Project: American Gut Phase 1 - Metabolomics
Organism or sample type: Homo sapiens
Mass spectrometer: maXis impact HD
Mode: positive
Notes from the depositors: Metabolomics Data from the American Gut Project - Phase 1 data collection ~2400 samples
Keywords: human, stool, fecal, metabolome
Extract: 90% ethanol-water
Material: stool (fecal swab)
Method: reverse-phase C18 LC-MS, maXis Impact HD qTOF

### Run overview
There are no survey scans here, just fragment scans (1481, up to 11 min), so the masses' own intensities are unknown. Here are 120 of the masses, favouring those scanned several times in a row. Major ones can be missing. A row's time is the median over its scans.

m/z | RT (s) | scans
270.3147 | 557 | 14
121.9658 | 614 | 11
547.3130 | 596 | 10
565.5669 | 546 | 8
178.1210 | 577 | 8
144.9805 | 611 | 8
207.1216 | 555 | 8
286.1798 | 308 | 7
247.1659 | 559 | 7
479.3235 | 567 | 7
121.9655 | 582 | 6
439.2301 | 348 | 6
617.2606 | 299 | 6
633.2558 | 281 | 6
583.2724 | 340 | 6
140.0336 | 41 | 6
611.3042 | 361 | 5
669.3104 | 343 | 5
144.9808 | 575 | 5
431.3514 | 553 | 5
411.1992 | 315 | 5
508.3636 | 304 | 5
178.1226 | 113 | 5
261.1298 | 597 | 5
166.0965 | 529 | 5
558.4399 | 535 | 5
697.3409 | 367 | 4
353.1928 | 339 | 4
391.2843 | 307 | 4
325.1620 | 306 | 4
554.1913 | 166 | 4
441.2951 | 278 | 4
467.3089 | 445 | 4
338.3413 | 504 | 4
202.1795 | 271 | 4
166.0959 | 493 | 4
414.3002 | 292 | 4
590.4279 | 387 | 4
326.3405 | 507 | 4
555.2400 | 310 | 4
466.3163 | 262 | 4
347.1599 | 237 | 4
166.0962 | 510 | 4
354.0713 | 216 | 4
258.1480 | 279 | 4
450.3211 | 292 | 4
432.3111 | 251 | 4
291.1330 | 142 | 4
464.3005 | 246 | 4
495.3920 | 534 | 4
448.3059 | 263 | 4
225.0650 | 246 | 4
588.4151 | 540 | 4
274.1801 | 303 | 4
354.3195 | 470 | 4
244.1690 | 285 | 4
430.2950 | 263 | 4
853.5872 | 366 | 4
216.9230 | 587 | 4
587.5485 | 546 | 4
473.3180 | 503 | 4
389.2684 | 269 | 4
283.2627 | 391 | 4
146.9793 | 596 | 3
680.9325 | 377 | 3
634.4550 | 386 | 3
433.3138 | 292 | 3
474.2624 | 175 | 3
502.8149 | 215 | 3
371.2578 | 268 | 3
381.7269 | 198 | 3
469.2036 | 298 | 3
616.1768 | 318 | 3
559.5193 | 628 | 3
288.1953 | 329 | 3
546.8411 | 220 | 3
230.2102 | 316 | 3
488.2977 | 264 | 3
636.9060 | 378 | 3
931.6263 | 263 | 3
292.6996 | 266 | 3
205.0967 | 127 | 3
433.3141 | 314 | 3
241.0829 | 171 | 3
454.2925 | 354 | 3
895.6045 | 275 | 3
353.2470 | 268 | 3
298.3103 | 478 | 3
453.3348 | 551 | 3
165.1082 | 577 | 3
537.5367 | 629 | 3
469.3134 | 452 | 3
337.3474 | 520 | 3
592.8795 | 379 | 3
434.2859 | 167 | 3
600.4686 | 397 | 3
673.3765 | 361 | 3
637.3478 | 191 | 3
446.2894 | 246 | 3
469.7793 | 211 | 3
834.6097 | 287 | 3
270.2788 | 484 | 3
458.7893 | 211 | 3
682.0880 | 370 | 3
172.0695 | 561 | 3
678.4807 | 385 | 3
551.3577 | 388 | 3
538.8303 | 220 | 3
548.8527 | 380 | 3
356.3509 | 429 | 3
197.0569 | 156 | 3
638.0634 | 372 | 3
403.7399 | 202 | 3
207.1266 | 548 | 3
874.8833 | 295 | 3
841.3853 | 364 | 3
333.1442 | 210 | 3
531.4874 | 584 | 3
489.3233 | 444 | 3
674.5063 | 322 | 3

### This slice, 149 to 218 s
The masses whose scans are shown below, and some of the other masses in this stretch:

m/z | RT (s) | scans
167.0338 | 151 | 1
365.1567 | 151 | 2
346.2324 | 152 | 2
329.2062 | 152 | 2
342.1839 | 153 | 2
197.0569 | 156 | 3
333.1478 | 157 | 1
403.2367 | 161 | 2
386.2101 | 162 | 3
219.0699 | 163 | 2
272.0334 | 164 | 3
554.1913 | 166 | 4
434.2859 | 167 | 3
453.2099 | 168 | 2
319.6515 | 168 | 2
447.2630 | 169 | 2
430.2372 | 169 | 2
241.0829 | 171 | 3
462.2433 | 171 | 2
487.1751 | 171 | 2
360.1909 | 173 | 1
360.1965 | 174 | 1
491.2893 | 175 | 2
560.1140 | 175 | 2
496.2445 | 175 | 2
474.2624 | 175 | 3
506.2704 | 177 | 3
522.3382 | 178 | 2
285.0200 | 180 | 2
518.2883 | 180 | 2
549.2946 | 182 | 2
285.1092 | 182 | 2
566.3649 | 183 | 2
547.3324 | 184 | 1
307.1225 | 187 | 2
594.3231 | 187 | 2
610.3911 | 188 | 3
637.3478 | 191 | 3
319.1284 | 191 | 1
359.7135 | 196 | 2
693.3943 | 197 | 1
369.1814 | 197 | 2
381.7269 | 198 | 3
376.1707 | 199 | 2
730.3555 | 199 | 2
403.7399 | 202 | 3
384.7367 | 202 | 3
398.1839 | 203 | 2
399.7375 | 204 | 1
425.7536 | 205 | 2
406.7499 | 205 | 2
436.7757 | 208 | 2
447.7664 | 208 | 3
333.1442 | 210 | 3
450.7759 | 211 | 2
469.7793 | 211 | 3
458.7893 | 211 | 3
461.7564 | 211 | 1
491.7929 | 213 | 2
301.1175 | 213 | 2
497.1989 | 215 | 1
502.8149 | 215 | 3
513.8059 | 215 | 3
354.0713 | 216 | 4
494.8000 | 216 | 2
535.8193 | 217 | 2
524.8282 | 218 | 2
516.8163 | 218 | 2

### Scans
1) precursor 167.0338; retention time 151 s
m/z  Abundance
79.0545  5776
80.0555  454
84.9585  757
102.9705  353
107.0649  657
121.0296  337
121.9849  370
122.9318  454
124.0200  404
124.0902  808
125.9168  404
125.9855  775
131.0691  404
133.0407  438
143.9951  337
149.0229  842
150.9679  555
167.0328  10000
Ion C8H7O4+, likely [M+H]+ of C8H6O4; structure open.
Candidates for C8H6O4 [M+H]+, with the chance of each:
Terephthalic acid, O=C(O)c1ccc(C(=O)O)cc1, p=0.33
other, p=0.67
Peak formulas, by exact mass:
167.0328 C8H7O4+ (precursor)
149.0229 C8H5O3+ (H2O lost)
79.0545 C6H7+ (C2O4 lost)

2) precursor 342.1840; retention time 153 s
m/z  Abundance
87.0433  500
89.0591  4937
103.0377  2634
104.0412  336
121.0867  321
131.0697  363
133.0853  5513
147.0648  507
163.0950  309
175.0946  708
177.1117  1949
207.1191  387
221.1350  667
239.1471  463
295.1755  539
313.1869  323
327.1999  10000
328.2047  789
Reads as magnesium adduct ion (MgC18H28N3S+).

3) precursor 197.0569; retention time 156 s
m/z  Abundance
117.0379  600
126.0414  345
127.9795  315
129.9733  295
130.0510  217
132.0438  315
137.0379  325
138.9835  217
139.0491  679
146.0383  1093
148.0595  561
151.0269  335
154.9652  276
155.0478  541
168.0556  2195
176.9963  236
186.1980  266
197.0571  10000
Best ion formula, uncertain: C11H10NaO2+. Another ion of the same compound would help confirm this.

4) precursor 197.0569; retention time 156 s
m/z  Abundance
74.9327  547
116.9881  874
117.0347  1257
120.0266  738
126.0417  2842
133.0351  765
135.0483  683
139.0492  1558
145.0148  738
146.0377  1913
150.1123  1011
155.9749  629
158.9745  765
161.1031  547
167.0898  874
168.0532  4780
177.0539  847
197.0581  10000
Unknown.

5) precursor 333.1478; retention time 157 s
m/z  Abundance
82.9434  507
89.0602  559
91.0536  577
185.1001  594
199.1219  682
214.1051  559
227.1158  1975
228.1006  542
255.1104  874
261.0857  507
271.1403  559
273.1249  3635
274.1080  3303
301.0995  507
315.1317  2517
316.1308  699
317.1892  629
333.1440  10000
Small ions: 91.0536 C7H7+, 89.0602 C4H9O2+. Commonly read as 91.0536 (benzyl or tropylium), 89.0602 (polyethylene glycol unit), though other structures fit.

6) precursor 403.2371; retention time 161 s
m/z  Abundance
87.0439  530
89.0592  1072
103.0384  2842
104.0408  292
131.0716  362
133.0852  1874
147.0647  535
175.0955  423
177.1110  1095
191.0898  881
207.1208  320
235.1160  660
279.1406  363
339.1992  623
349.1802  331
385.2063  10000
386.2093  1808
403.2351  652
Reads as magnesium adduct ion (MgC14H36N4O6Na+).

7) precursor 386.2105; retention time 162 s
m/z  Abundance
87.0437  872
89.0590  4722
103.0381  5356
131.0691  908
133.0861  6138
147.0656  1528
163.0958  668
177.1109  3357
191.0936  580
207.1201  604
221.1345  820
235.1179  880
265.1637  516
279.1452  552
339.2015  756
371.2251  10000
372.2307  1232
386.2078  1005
Reads as magnesium adduct ion (MgC13H34N2O9+). This scan alone may not settle the call.

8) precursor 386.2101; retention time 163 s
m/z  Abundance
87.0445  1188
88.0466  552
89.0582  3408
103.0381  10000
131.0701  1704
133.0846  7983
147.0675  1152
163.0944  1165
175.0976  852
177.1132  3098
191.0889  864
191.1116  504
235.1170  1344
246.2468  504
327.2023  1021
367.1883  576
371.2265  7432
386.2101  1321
Reads as magnesium adduct ion (MgC13H34N2O9+).

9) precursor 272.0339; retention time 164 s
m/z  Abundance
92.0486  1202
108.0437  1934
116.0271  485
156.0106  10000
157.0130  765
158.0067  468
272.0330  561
Tentatively sulfamethizole, Cc1nnc(NS(=O)(=O)c2ccc(N)cc2)s1 (C9H10N4O2S2, [M+H]+). What was isolated is the M+1 isotope of that ion.

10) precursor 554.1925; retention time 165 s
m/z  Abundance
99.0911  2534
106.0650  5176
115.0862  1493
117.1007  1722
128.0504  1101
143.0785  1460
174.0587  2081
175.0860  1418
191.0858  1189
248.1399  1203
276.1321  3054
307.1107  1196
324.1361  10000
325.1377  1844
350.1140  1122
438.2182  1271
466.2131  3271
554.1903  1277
Ion C23H32N5O9S+, likely [M+H]+ of C23H31N5O9S; structure open. Class: Carboxylic acids and derivatives.
Candidates for C23H31N5O9S [M+H]+, with the chance of each:
CCN(CCNC(=O)NC(C(=O)NC(C(=O)O)C1NC(C(=O)O)C(C)(C)S1)c1ccccc1)C(=O)C(=O)O, p=0.28
other, p=0.72
Peak formulas, by exact mass:
554.1903 C23H32N5O9S+ (precursor)
324.1361 C15H22N3O3S+
307.1107 C15H19N2O3S+
276.1321 C14H18N3O3+
191.0858 C15H11+
175.0860 C10H11N2O+
174.0587 C7H12NO2S+
115.0862 C5H11N2O+
106.0650 C7H8N+
99.0911 C5H11N2+

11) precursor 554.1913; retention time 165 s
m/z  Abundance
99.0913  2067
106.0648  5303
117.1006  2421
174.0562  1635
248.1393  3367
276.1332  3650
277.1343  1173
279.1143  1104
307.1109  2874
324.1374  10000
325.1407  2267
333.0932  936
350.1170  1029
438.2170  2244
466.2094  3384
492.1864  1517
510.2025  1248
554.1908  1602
Ion C23H32N5O9S+, likely [M+H]+ of C23H31N5O9S; structure open.
Candidates for C23H31N5O9S [M+H]+, with the chance of each:
CCN(CCNC(=O)NC(C(=O)NC(C(=O)O)C1NC(C(=O)O)C(C)(C)S1)c1ccccc1)C(=O)C(=O)O, p=0.28
other, p=0.72
Peak formulas, by exact mass:
554.1908 C23H32N5O9S+ (precursor)
510.2025 C22H32N5O7S+ (CO2 lost)
466.2094 C21H32N5O5S+ (C2O4 lost)
438.2170 C20H32N5O4S+ (C3O5 lost)
324.1374 C15H22N3O3S+
307.1109 C15H19N2O3S+
276.1332 C14H18N3O3+
248.1393 C13H18N3O2+
106.0648 C7H8N+
99.0913 C5H11N2+

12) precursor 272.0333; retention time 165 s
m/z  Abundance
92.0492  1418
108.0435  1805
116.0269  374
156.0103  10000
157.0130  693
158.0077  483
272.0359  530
Tentative formulas, best first: C9H10N3O5S+ 0.89. Top candidate: [M+H]+ of C9H9N3O5S. If C9H10N3O5S+: fragments: 158.0077 C5H4NO5+, 156.0103 C6H6NO2S+, 108.0435 C6H6NO+, 92.0492 C6H6N+.

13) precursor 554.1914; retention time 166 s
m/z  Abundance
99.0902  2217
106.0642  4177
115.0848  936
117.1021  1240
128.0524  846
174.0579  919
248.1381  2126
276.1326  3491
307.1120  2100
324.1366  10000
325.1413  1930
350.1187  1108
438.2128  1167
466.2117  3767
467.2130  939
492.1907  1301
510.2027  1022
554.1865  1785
Ion C23H32N5O9S+, likely [M+H]+ of C23H31N5O9S; structure open. Class: Carboxylic acids and derivatives.
Candidates for C23H31N5O9S [M+H]+, with the chance of each:
CCN(CCNC(=O)NC(C(=O)NC(C(=O)O)C1NC(C(=O)O)C(C)(C)S1)c1ccccc1)C(=O)C(=O)O, p=0.28
other, p=0.72
Peak formulas, by exact mass:
554.1865 C23H32N5O9S+ (precursor)
510.2027 C22H32N5O7S+ (CO2 lost)
492.1907 C22H30N5O6S+ (CH2O3 lost)
466.2117 C21H32N5O5S+ (C2O4 lost)
324.1366 C15H22N3O3S+
307.1120 C11H19N2O8+
276.1326 C14H18N3O3+
248.1381 C13H18N3O2+
174.0579 C7H12NO2S+
128.0524 C6H10NS+
117.1021 C5H13N2O+
106.0642 C7H8N+

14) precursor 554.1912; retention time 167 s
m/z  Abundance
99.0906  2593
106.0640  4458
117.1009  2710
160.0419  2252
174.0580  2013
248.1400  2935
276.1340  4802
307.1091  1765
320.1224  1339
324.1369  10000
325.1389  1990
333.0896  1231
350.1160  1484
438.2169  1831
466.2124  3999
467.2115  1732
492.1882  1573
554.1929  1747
Ion C23H32N5O9S+, likely [M+H]+ of C23H31N5O9S; structure open. Class: Carboxylic acids and derivatives.
Candidates for C23H31N5O9S [M+H]+, with the chance of each:
CCN(CCNC(=O)NC(C(=O)NC(C(=O)O)C1NC(C(=O)O)C(C)(C)S1)c1ccccc1)C(=O)C(=O)O, p=0.28
other, p=0.72
Peak formulas, by exact mass:
554.1929 C23H32N5O9S+ (precursor)
492.1882 C22H30N5O6S+ (CH2O3 lost)
467.2115 C21H31N4O8+ (C2HNOS lost)
466.2124 C21H32N5O5S+ (C2O4 lost)
438.2169 C20H32N5O4S+ (C3O5 lost)
350.1160 C16H20N3O4S+
333.0896 C16H17N2O4S+
324.1369 C15H22N3O3S+
276.1340 C14H18N3O3+
174.0580 C7H12NO2S+
160.0419 C6H10NO2S+
106.0640 C7H8N+
99.0906 C5H11N2+

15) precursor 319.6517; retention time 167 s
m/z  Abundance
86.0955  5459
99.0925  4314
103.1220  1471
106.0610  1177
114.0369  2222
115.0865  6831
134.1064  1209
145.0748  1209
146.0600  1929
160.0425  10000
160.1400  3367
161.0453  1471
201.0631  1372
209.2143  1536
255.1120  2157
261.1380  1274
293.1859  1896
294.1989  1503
Small ions: 115.0865 C5H11N2O+, 103.1220 C5H15N2+, 86.0955 C5H12N+. Commonly read as 86.0955 (leucine or isoleucine immonium), though other structures fit.

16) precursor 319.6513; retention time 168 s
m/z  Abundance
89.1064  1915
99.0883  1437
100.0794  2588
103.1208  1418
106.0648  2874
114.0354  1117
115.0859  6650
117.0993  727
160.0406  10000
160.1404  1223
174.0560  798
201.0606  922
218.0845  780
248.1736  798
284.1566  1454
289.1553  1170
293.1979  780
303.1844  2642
Small ions: 115.0859 C5H11N2O+, 106.0648 C7H8N+, 89.1064 C4H13N2+.

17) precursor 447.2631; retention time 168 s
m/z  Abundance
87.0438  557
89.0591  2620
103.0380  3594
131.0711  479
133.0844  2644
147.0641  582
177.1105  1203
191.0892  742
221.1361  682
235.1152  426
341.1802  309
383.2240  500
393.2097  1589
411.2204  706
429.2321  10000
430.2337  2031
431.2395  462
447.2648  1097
Small ions: 103.0380 C4H7O3+, 89.0591 C4H9O2+, 87.0438 C4H7O2+. Commonly read as 89.0591 (polyethylene glycol unit), though other structures fit.

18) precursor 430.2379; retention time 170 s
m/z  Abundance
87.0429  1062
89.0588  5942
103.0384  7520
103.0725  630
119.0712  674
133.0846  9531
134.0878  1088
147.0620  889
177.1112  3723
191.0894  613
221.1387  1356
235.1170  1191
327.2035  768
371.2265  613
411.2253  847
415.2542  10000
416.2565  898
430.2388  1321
Small ions: 103.0384 C4H7O3+, 89.0588 C4H9O2+. Commonly read as 89.0588 (polyethylene glycol unit), though other structures fit.

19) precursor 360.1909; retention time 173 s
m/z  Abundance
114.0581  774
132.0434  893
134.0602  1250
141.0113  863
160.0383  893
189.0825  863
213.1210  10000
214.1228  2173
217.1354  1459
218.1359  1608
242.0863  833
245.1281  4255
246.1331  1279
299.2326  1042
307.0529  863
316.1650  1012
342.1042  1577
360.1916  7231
Best ion formula, uncertain: C19H26N3O4+.

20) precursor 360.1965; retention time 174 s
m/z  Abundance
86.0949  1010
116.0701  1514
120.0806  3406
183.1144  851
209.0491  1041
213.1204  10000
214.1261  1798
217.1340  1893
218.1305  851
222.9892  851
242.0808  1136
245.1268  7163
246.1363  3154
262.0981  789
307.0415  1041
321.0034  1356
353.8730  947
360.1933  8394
Small ions: 120.0806 C8H10N+, 116.0701 C5H10NO2+. Commonly read as 120.0806 (phenylalanine immonium), though other structures fit.

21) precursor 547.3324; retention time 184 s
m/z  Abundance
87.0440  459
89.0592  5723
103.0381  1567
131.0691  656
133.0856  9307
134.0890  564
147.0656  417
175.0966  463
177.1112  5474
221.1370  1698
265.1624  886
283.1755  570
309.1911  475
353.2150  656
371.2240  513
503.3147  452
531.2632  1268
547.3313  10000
Ion formula C24H51O13+; adduct and structure open. Class: Organooxygen compounds.
Peak formulas, by exact mass:
547.3313 C24H51O13+ (precursor)
353.2150 C16H33O8+ (C8H18O5 lost)
309.1911 C14H29O7+
283.1755 C12H27O7+
265.1624 C12H25O6+
221.1370 C10H21O5+
175.0966 C8H15O4+
147.0656 C6H11O4+
133.0856 C6H13O3+
131.0691 C6H11O3+
103.0381 C4H7O3+
89.0592 C4H9O2+
87.0440 C4H7O2+

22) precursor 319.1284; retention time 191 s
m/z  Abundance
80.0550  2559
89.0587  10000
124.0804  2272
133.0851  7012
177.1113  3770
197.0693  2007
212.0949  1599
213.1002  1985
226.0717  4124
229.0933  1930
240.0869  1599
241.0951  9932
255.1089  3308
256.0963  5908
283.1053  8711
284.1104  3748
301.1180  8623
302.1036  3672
Best ion formula, uncertain: C16H19N2O5+.

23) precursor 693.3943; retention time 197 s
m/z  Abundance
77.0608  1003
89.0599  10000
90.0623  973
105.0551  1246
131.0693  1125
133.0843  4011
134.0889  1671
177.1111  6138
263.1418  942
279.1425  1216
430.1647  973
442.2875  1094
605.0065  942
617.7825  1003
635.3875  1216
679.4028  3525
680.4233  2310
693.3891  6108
Small ions: 105.0551 C4H9O3+, 89.0599 C4H9O2+. Commonly read as 89.0599 (polyethylene glycol unit), though other structures fit.

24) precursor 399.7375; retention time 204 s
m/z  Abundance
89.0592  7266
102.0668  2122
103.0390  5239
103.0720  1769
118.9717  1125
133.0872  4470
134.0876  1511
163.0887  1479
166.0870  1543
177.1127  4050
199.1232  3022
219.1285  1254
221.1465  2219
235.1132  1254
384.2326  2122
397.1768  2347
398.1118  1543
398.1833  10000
Small ions: 103.0390 C4H7O3+, 89.0592 C4H9O2+. Commonly read as 89.0592 (polyethylene glycol unit), though other structures fit.

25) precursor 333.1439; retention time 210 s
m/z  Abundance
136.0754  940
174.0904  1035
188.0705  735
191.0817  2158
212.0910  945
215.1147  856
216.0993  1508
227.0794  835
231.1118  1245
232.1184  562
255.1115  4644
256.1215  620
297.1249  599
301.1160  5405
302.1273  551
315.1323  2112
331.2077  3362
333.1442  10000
Ion C17H21N2O5+, likely [M+H]+ of C17H20N2O5; structure open.
Peak formulas, by exact mass:
333.1442 C17H21N2O5+ (precursor)
315.1323 C17H19N2O4+ (H2O lost)
301.1160 C16H17N2O4+ (CH4O lost)
255.1115 C15H15N2O2+ (C2H6O3 lost)
231.1118 C13H15N2O2+ (C4H6O3 lost)
227.0794 C10H13NO5+•
212.0910 C10H14NO4+ (C7H7NO lost)
191.0817 C10H11N2O2+ (C7H10O3 lost)
188.0705 C11H10NO2+ (C6H11NO3 lost)
174.0904 C11H12NO+ (C6H9NO4 lost)
136.0754 C8H10NO+ (C9H11NO4 lost)

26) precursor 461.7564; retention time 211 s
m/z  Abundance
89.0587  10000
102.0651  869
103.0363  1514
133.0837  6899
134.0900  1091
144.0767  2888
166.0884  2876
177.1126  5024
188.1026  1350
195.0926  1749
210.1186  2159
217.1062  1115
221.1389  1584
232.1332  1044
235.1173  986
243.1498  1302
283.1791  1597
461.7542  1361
Small ions: 102.0651 C3H8N3O+, 89.0587 C4H9O2+. Commonly read as 89.0587 (polyethylene glycol unit), though other structures fit.

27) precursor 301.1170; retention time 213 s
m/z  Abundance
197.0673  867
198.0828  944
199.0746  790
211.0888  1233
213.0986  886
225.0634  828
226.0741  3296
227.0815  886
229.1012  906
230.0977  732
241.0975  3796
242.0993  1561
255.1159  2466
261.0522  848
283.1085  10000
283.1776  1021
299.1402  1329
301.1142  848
Ion C16H17N2O4+, likely [M+H]+ of C16H16N2O4; structure open.
Peak formulas, by exact mass:
301.1142 C16H17N2O4+ (precursor)
283.1085 C16H15N2O3+ (H2O lost)
241.0975 C14H13N2O2+ (C2H4O2 lost)
227.0815 C13H11N2O2+ (C3H6O2 lost)
226.0741 C13H10N2O2+•
199.0746 C13H11O2+ (C3H6N2O2 lost)

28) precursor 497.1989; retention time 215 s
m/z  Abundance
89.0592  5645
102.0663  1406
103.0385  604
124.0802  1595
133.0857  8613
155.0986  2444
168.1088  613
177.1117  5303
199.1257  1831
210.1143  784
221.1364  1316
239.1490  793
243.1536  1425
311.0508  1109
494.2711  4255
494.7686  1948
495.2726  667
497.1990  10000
Small ions: 133.0857 C6H13O3+, 103.0385 C4H7O3+, 89.0592 C4H9O2+. Commonly read as 133.0857 (polyethylene glycol unit), 89.0592 (polyethylene glycol unit), though other structures fit.

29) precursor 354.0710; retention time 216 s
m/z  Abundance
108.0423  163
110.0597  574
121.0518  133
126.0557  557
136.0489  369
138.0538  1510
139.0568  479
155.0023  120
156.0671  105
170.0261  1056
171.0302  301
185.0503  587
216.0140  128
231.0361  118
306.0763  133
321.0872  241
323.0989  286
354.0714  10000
Level 3: C15H13F2N3O3S | [M+H]+ | 4'-O-Demethyl pantoprazole sulfide or isomer | c12ccc(OC(F)F)cc1[nH]c(SCc1[nH]ccc(=O)c1OC)n2.
Peak formulas, by exact mass:
354.0714 C15H14F2N3O3S+ (precursor)
231.0361 C12H5F2N2O+ (C3H9NO2S lost)
185.0503 C11H6FN2+ (C4H8FNO3S lost)
170.0261 C7H8NO2S+ (C8H6F2N2O lost)
138.0538 C7H8NO2+
126.0557 C3H9FNO3+
110.0597 C6H8NO+

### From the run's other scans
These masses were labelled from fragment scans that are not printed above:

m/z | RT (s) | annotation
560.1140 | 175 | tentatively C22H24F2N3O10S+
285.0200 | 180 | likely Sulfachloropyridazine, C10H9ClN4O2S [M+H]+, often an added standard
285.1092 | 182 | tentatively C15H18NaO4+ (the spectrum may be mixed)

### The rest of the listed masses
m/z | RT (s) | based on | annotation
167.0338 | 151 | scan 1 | probably C8H6O4 [M+H]+
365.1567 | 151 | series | likely an ethoxylated polymer, in a series with steps of C2H4O
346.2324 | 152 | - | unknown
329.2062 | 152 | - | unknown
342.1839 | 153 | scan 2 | probably a magnesium adduct ion, in a PEG-type series, so probably a contaminant
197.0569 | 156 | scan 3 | tentatively C11H10NaO2+
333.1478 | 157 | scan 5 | unknown
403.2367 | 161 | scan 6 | probably a magnesium adduct ion
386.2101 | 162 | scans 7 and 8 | probably a magnesium adduct ion, in a PEG-type series, so probably a contaminant
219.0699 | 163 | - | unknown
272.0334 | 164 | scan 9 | perhaps an isotope peak of C9H11N4O2S2+
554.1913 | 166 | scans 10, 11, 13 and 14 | probably C23H31N5O9S [M+H]+
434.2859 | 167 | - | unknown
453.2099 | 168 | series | likely an ethoxylated polymer, in a series with steps of C2H4O
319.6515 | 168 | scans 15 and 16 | unknown
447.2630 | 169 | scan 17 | unknown
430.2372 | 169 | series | likely an ethoxylated polymer, in a series with steps of C2H4O
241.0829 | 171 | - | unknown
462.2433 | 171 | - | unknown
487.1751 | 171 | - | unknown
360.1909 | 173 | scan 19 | tentatively C19H26N3O4+
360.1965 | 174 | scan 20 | unknown
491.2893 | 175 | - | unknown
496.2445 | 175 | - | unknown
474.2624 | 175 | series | likely an ethoxylated polymer, in a series with steps of C2H4O
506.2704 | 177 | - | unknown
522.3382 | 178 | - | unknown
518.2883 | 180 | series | likely an ethoxylated polymer, in a series with steps of C2H4O
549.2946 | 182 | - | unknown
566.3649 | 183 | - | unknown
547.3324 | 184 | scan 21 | C24H51O13+
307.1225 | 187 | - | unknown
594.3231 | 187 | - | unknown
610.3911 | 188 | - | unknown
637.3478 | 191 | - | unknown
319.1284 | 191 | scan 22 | tentatively C16H19N2O5+
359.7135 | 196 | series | likely an ethoxylated polymer, in a series with steps of C2H4O
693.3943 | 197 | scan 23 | unknown
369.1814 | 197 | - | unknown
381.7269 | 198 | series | likely an ethoxylated polymer, in a series with steps of C2H4O
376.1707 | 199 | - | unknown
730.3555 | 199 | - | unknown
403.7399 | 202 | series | likely an ethoxylated polymer, in a series with steps of C2H4O
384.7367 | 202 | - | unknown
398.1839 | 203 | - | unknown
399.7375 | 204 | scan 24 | unknown
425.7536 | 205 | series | likely an ethoxylated polymer, in a series with steps of C2H4O
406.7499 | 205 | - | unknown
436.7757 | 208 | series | likely an ethoxylated polymer, in a series with steps of C2H4O
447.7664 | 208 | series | likely an ethoxylated polymer, in a series with steps of C2H4O
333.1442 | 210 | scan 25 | probably C17H20N2O5 [M+H]+
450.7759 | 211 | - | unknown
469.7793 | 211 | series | likely an ethoxylated polymer, in a series with steps of C2H4O
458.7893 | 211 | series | likely an ethoxylated polymer, in a series with steps of C2H4O
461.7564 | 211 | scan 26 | unknown
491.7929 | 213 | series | likely an ethoxylated polymer, in a series with steps of C2H4O
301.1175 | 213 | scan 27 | probably C16H16N2O4 [M+H]+
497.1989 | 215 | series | likely an ethoxylated polymer, in a series with steps of C2H4O
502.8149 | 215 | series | likely an ethoxylated polymer, in a series with steps of C2H4O
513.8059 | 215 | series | likely an ethoxylated polymer, in a series with steps of C2H4O
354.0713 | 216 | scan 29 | tentatively 4'-O-Demethyl pantoprazole sulfide or an isomer, C15H13F2N3O3S [M+H]+
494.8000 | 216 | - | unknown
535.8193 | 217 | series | likely an ethoxylated polymer, in a series with steps of C2H4O
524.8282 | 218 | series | likely an ethoxylated polymer, in a series with steps of C2H4O
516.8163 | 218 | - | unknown